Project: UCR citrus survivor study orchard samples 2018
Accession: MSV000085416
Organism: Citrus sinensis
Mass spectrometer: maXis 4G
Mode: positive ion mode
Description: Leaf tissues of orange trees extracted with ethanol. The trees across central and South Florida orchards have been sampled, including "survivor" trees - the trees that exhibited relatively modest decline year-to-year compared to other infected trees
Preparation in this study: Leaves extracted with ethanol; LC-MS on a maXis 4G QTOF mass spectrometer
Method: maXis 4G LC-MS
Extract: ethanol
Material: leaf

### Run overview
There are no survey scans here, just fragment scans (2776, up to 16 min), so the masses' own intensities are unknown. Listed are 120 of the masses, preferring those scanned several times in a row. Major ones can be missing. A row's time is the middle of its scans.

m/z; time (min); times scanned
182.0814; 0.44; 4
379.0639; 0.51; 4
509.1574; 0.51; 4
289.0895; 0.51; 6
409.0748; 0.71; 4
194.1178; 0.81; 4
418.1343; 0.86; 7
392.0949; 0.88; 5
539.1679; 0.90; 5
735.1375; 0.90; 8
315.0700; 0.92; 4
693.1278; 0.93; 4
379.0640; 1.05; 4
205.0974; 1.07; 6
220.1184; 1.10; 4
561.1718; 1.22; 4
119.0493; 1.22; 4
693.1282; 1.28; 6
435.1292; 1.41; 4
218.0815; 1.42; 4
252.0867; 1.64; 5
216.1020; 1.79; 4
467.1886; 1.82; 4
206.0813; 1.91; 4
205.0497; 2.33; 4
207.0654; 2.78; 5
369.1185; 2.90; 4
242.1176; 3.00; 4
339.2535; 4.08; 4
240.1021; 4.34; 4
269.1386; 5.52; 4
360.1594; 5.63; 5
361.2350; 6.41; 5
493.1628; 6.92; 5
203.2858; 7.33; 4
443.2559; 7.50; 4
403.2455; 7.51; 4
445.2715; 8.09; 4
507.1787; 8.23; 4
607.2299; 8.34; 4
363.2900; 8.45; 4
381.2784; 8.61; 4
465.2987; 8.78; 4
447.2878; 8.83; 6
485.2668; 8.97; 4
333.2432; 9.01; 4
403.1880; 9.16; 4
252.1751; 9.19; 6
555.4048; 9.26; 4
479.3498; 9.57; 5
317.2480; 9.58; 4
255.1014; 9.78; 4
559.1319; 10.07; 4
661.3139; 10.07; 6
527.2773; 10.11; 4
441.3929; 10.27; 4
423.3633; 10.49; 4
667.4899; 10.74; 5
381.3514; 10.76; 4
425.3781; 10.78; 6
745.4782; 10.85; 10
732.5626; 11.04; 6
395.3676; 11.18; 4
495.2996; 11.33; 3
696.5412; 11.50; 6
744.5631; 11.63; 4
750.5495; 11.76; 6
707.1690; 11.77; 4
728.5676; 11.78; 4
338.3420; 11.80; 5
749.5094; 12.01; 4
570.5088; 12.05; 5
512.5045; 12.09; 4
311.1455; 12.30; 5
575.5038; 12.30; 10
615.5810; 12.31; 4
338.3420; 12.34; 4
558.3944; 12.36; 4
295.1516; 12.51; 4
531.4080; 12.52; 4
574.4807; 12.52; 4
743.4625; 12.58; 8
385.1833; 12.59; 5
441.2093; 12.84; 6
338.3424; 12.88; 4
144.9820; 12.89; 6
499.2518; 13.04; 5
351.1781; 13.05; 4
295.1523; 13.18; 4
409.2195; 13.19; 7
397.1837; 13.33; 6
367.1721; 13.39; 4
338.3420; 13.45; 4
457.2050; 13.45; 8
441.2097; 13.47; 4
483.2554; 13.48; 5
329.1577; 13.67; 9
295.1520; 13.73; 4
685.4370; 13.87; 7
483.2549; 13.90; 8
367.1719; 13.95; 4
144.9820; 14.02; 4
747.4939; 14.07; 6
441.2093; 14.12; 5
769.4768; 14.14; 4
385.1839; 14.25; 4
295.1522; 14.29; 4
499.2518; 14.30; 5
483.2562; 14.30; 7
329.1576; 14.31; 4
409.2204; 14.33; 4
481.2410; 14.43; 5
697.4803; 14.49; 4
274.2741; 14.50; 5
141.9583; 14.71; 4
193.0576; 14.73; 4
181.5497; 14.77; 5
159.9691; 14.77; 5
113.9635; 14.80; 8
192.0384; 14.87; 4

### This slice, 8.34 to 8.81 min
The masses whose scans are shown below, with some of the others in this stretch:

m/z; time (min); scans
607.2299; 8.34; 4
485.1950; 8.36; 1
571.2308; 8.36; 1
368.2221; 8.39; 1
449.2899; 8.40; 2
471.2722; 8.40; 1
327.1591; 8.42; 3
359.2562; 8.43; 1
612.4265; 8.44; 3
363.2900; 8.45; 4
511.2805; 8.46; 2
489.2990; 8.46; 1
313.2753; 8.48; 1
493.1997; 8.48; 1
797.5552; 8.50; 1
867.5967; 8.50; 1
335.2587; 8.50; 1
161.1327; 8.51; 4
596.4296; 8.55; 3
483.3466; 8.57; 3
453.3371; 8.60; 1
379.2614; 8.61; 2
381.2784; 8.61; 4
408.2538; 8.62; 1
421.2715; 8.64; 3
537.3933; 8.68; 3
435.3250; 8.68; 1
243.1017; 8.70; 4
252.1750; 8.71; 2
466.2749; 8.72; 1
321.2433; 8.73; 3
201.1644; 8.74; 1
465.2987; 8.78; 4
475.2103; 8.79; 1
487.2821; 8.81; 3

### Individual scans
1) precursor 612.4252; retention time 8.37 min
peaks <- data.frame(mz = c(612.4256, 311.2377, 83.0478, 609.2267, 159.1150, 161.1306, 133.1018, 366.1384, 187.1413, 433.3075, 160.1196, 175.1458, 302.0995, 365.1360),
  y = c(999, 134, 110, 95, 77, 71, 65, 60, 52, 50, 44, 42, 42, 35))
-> Tentative composition C37H58NO6+.

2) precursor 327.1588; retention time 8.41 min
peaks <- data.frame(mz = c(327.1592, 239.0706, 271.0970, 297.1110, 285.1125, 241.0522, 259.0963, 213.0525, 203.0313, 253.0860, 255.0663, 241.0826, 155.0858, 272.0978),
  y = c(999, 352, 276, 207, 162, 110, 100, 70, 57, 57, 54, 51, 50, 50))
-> Ion C20H23O4+, likely [M+H]+ of C20H22O4; structure open.
Peak formulas, by exact mass:
- 327.1592 = C20H23O4+ (precursor)
- 297.1110 = C18H17O4+ loss of C2H6
- 285.1125 = C17H17O4+ loss of C3H6
- 271.0970 = C16H15O4+ loss of C4H8
- 259.0963 = C15H15O4+ loss of C5H8
- 253.0860 = C16H13O3+ loss of C4H10O
- 239.0706 = C15H11O3+ loss of C5H12O
- 155.0858 = C12H11+
Structure candidates for C20H22O4 [M+H]+, most likely first:
- Dentatin, C=CC(C)(C)c1c2c(c(OC)c3ccc(=O)oc13)C=CC(C)(C)O2, p=29%
- C=CC(C)(C)c1c(OC)c2c(c3ccc(=O)oc13)OC(C)(C)C=C2, p=17%
- not listed, p=54%

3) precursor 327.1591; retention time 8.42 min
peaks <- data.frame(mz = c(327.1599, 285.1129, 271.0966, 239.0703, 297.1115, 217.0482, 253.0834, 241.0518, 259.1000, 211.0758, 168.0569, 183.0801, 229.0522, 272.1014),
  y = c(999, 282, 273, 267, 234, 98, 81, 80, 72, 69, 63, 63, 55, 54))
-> Ion C20H23O4+, likely [M+H]+ of C20H22O4; structure open.
Peak formulas, by exact mass:
- 327.1599 = C20H23O4+ (precursor)
- 297.1115 = C18H17O4+ loss of C2H6
- 285.1129 = C17H17O4+ loss of C3H6
- 271.0966 = C16H15O4+ loss of C4H8
- 239.0703 = C15H11O3+ loss of C5H12O
- 217.0482 = C12H9O4+
- 211.0758 = C14H11O2+
- 183.0801 = C13H11O+
- 168.0569 = C12H8O+•
Structure candidates for C20H22O4 [M+H]+, most likely first:
- Dentatin, C=CC(C)(C)c1c2c(c(OC)c3ccc(=O)oc13)C=CC(C)(C)O2, p=29%
- C=CC(C)(C)c1c(OC)c2c(c3ccc(=O)oc13)OC(C)(C)C=C2, p=17%
- not listed, p=54%

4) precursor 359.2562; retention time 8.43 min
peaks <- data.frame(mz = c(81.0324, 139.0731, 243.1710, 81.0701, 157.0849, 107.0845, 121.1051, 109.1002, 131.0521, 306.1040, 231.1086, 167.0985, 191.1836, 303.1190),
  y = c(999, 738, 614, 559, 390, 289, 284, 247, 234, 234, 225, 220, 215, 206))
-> Small ions: 109.1002 C8H13+, 81.0701 C6H9+. No formula scored well. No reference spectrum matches.

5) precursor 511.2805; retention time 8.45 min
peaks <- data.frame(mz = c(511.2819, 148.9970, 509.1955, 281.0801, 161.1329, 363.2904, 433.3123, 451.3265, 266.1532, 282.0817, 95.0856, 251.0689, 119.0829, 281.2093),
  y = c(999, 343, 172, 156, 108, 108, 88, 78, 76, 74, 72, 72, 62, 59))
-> [M+Na]+ of C25H45O7P; a weak lead is CCCCCC=CCC=CCC=CCCCCCCC(=O)OCC(O)COP(=O)(O)OCC or something close to it. Class: Glycerophospholipids. Another ion of the same compound would help confirm this.
Peak formulas, by exact mass:
- 511.2819 = C25H45NaO7P+ (precursor)
- 363.2904 = C23H39O3+
- 161.1329 = C12H17+
- 148.9970 = C2H7NaO4P+
- 95.0856 = C7H11+

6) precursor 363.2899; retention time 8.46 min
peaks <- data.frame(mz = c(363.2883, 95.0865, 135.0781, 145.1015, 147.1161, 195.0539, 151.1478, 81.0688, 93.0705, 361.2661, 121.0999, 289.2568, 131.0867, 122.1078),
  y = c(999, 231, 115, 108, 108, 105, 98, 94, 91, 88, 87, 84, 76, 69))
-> Tentative composition C23H39O3+.

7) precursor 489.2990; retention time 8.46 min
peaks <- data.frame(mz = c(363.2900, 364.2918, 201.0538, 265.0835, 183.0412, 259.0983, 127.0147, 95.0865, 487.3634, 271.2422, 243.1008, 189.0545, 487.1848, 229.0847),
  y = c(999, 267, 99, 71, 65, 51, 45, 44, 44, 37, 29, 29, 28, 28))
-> Elutes with scan 5, and together they fit one molecule, C25H45O7P, as [M+Na]+ there and [M+H]+ here. [M+H]+ of C25H45O7P; probably CCCCCC=CCC=CCC=CCCCCCCC(=O)OCC(O)COP(=O)(O)OCC or a near isomer. Class: Glycerophospholipids.
Peak formulas, by exact mass:
- 363.2900 = C23H39O3+
- 265.0835 = C10H18O6P+
- 201.0538 = C12H9O3+
- 183.0412 = C5H12O5P+
- 127.0147 = C2H8O4P+

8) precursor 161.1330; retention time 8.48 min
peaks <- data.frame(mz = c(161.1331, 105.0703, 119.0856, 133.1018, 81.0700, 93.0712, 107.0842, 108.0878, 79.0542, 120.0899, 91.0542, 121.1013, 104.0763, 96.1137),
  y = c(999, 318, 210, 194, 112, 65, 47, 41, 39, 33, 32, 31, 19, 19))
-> Ion formula C12H17+; adduct and structure open.
Peak formulas, by exact mass:
- 161.1331 = C12H17+ (precursor)
- 133.1018 = C10H13+ loss of C2H4
- 121.1013 = C9H13+ loss of C3H4
- 119.0856 = C9H11+ loss of C3H6
- 105.0703 = C8H9+ loss of C4H8
- 91.0542 = C7H7+ loss of C5H10
- 81.0700 = C6H9+ loss of C6H8
- 79.0542 = C6H7+ loss of C6H10

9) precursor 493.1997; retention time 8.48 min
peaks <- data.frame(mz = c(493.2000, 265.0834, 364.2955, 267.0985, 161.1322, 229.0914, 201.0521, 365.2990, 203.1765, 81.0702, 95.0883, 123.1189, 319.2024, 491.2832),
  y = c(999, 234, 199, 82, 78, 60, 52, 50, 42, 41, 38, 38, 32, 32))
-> Small ions: 161.1322 C12H17+, 81.0702 C6H9+. No formula scored well. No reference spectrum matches.

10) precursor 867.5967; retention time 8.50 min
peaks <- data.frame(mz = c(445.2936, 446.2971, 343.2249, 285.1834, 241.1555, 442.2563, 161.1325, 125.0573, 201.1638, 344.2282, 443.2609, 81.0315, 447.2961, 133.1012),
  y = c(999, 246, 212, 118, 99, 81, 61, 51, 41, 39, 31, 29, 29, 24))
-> Ion formula C50H84NaO10+; adduct and structure open. Class: Prenol lipids.
Peak formulas, by exact mass:
- 241.1555 = C15H22NaO+
- 201.1638 = C15H21+
- 161.1325 = C12H17+
- 125.0573 = C5H10NaO2+

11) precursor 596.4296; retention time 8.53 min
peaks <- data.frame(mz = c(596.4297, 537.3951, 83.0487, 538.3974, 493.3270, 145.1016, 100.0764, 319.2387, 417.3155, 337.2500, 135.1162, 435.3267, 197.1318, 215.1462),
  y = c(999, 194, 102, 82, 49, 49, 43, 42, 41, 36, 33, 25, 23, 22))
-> Small ions: 145.1016 C11H13+, 135.1162 C10H15+, 100.0764 C5H10NO+. No formula scored well. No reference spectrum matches.

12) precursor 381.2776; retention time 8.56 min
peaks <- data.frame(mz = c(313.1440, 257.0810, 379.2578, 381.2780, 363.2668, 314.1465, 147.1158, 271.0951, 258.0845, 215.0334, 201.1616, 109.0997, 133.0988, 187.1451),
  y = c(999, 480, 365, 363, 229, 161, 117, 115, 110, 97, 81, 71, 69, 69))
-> Tentative composition C26H37O2+. A better scan would help confirm this. Much of the strong signal is not assigned to this ion.

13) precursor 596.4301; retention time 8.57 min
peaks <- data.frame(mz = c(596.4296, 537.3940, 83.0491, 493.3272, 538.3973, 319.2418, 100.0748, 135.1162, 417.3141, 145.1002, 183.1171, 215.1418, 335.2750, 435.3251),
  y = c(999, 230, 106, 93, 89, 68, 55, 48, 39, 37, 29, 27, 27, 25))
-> Small ions: 145.1002 C11H13+, 135.1162 C10H15+, 83.0491 C5H7O+. No formula scored well. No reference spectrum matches.

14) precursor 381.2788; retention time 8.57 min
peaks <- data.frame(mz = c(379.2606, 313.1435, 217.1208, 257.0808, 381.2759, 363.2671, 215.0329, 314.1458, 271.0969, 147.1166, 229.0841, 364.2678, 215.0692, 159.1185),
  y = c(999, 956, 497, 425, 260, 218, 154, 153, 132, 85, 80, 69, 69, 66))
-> Tentative composition C26H37O2+. A better scan would help confirm this.

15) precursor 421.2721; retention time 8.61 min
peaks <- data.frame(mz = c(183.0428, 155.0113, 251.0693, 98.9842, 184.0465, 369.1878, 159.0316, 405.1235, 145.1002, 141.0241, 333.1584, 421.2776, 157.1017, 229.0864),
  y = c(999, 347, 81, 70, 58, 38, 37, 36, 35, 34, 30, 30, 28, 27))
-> Tentative composition C21H42O6P+. A better scan would help confirm this.

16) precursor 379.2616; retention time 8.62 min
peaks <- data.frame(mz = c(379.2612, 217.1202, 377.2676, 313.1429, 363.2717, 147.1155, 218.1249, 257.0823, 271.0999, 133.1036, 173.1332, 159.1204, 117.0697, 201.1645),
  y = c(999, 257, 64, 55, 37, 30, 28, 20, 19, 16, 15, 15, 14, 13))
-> Tentative composition C24H36NaO2+.
Peak formulas, by exact mass:
- 379.2612 = C24H36NaO2+ (precursor)
- 217.1202 = C12H18NaO2+
- 201.1645 = C15H21+
- 173.1332 = C13H17+
- 117.0697 = C9H9+

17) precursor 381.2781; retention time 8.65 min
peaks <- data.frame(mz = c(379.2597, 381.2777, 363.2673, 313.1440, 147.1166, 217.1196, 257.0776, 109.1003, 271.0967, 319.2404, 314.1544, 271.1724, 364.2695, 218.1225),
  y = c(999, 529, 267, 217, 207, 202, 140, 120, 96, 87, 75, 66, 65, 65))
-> Tentative composition C26H37O2+. A better scan would help confirm this.

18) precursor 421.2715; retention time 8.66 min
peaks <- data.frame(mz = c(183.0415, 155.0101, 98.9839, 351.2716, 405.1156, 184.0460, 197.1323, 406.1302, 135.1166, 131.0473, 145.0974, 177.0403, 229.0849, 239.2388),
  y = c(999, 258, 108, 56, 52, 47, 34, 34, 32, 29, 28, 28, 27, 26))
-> Tentative composition C21H42O6P+. A better scan would help confirm this.
Peak formulas, by exact mass:
- 183.0415 = C5H12O5P+
- 155.0101 = C3H8O5P+
- 98.9839 = H4O4P+
Structure candidates for C21H41O6P [M+H]+, most likely first:
- CCCCCCCCCCCCCCCC(=O)OC=CCOP(=O)(O)OCC, p=15%
- CCCCCCCC=CCCCCCCCCC1OCC(COP(=O)(O)O)O1, p=9%
- CPA(18:0/0:0), CCCCCCCCCCCCCCCCCC(=O)OCC1COP(=O)(O)O1, p=8%
- CCCCCCCCC=CCCCCCCCC1OCC(COP(=O)(O)O)O1, p=5%
- not listed, p=63%

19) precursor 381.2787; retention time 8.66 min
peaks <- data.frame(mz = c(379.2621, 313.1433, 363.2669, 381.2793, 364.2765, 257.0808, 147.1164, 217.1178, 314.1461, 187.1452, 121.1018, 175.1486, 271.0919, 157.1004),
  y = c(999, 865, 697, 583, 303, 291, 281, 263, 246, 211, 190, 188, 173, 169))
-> Tentative composition C26H37O2+.

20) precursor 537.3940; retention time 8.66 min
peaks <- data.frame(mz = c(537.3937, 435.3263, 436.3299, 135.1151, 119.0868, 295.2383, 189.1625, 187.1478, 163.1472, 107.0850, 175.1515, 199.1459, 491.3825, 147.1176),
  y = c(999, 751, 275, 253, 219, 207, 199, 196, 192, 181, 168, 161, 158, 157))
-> Tentative composition C35H53O4+.

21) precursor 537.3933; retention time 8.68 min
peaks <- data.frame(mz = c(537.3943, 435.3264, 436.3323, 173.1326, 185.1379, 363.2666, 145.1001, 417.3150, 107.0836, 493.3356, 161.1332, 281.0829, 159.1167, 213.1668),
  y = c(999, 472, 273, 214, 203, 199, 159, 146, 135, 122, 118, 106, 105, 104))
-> Tentative composition C35H53O4+.

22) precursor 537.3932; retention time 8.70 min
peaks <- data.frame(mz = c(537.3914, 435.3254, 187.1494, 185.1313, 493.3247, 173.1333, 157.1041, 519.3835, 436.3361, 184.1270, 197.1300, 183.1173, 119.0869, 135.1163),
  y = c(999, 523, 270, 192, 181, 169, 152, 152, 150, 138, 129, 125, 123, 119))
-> Tentative composition C35H53O4+.

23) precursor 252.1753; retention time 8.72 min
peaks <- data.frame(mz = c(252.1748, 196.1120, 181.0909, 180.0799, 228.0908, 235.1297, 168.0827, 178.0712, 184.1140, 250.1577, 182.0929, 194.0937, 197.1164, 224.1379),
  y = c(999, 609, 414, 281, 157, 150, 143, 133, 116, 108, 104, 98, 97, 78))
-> Tentative composition C18H22N+. A better scan would help confirm this.

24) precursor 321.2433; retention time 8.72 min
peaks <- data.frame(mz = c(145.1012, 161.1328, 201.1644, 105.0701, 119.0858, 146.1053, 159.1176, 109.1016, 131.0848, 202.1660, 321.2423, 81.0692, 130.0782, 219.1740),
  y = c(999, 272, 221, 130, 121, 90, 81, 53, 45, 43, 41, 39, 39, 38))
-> Ion C20H33O3+, likely [M+H]+ of C20H32O3; structure open.
Peak formulas, by exact mass:
- 321.2423 = C20H33O3+ (precursor)
- 201.1644 = C15H21+
- 161.1328 = C12H17+
- 145.1012 = C11H13+
- 131.0848 = C10H11+
- 119.0858 = C9H11+
- 109.1016 = C8H13+
- 105.0701 = C8H9+

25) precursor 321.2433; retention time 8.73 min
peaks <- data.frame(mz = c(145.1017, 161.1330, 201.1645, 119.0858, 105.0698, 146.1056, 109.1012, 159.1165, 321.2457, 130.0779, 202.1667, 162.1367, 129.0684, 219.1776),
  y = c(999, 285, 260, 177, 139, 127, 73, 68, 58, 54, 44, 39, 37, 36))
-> Ion C20H33O3+, likely [M+H]+ of C20H32O3; structure open.
Peak formulas, by exact mass:
- 201.1645 = C15H21+
- 161.1330 = C12H17+
- 159.1165 = C12H15+
- 145.1017 = C11H13+
- 119.0858 = C9H11+
- 109.1012 = C8H13+
- 105.0698 = C8H9+

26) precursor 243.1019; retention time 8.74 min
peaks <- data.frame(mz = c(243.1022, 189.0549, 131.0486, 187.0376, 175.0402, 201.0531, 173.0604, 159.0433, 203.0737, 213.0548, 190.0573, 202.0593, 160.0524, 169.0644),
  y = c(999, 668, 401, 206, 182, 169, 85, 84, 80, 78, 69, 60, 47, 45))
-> Ion formula C15H15O3+; adduct and structure open. A better scan would help confirm this.
Peak formulas, by exact mass:
- 243.1022 = C15H15O3+ (precursor)
- 213.0548 = C13H9O3+ loss of C2H6
- 189.0549 = C11H9O3+ loss of C4H6
- 173.0604 = C11H9O2+ loss of C4H6O
- 169.0644 = C12H9O+ loss of C3H6O2
- 159.0433 = C10H7O2+ loss of C5H8O
- 131.0486 = C9H7O+
Structure candidates for C15H16O4 [M+H-H2O]+, most likely first:
- Auraptenol, C=C(C)C(O)Cc1c(OC)ccc2ccc(=O)oc12, p=12%
- Micromarin F, COc1ccc2ccc(=O)oc2c1CC=C(C)CO, p=4%
- not listed, p=84%

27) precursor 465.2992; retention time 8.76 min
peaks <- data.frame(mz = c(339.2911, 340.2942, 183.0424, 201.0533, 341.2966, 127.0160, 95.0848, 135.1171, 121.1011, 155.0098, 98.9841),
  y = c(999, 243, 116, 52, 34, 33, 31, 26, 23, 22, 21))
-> Ion C23H46O7P+, likely [M+H]+ of C23H45O7P; structure open.

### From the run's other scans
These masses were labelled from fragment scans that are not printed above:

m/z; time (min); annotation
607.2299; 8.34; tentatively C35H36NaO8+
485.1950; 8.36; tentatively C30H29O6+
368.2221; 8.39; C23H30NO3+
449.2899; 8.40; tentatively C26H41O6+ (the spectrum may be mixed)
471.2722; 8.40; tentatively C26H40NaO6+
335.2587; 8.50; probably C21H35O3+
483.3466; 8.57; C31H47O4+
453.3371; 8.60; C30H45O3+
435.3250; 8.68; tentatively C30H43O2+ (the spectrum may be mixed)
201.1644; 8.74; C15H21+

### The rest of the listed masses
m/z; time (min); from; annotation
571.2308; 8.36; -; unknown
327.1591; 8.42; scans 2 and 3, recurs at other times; probably C20H22O4 [M+H]+ (perhaps background, or a peak's tail)
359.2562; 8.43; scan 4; unknown
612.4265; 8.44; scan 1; tentatively C37H58NO6+
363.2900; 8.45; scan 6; tentatively C23H39O3+
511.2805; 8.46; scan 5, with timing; probably [M+Na]+ of the molecule that gives 489.2990 (C25H45O7P)
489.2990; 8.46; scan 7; likely CCCCCC=CCC=CCC=CCCCCCCC(=O)OCC(O)COP(=O)(O)OCC or an isomer, C25H45O7P [M+H]+
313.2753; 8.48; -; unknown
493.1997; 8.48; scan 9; unknown
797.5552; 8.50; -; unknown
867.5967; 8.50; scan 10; C50H84NaO10+
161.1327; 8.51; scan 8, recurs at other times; C12H17+ (perhaps background, or a peak's tail)
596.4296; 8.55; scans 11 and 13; unknown
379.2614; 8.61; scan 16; tentatively C24H36NaO2+
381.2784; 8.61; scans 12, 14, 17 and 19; tentatively C26H37O2+ (the spectrum may be mixed)
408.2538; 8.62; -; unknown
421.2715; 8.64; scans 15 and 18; tentatively C21H42O6P+
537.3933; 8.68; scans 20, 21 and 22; tentatively C35H53O4+
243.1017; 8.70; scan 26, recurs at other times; probably C15H15O3+ (perhaps background, or a peak's tail)
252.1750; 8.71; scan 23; tentatively C18H22N+
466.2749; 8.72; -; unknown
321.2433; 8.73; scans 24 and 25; probably C20H32O3 [M+H]+
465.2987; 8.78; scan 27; probably C23H45O7P [M+H]+
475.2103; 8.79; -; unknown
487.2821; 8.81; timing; probably [M+Na]+ of the molecule that gives 465.2987 (C23H45O7P)

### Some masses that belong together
- At 8.46 min, 2 masses probably come from one molecule, likely CCCCCC=CCC=CCC=CCCCCCCC(=O)OCC(O)COP(=O)(O)OCC or an isomer (C25H45O7P): 489.2990 [M+H]+ and 511.2805 [M+Na]+.
- At 8.78 min, 2 masses probably come from one molecule, C23H45O7P: 465.2987 [M+H]+ and 487.2821 [M+Na]+.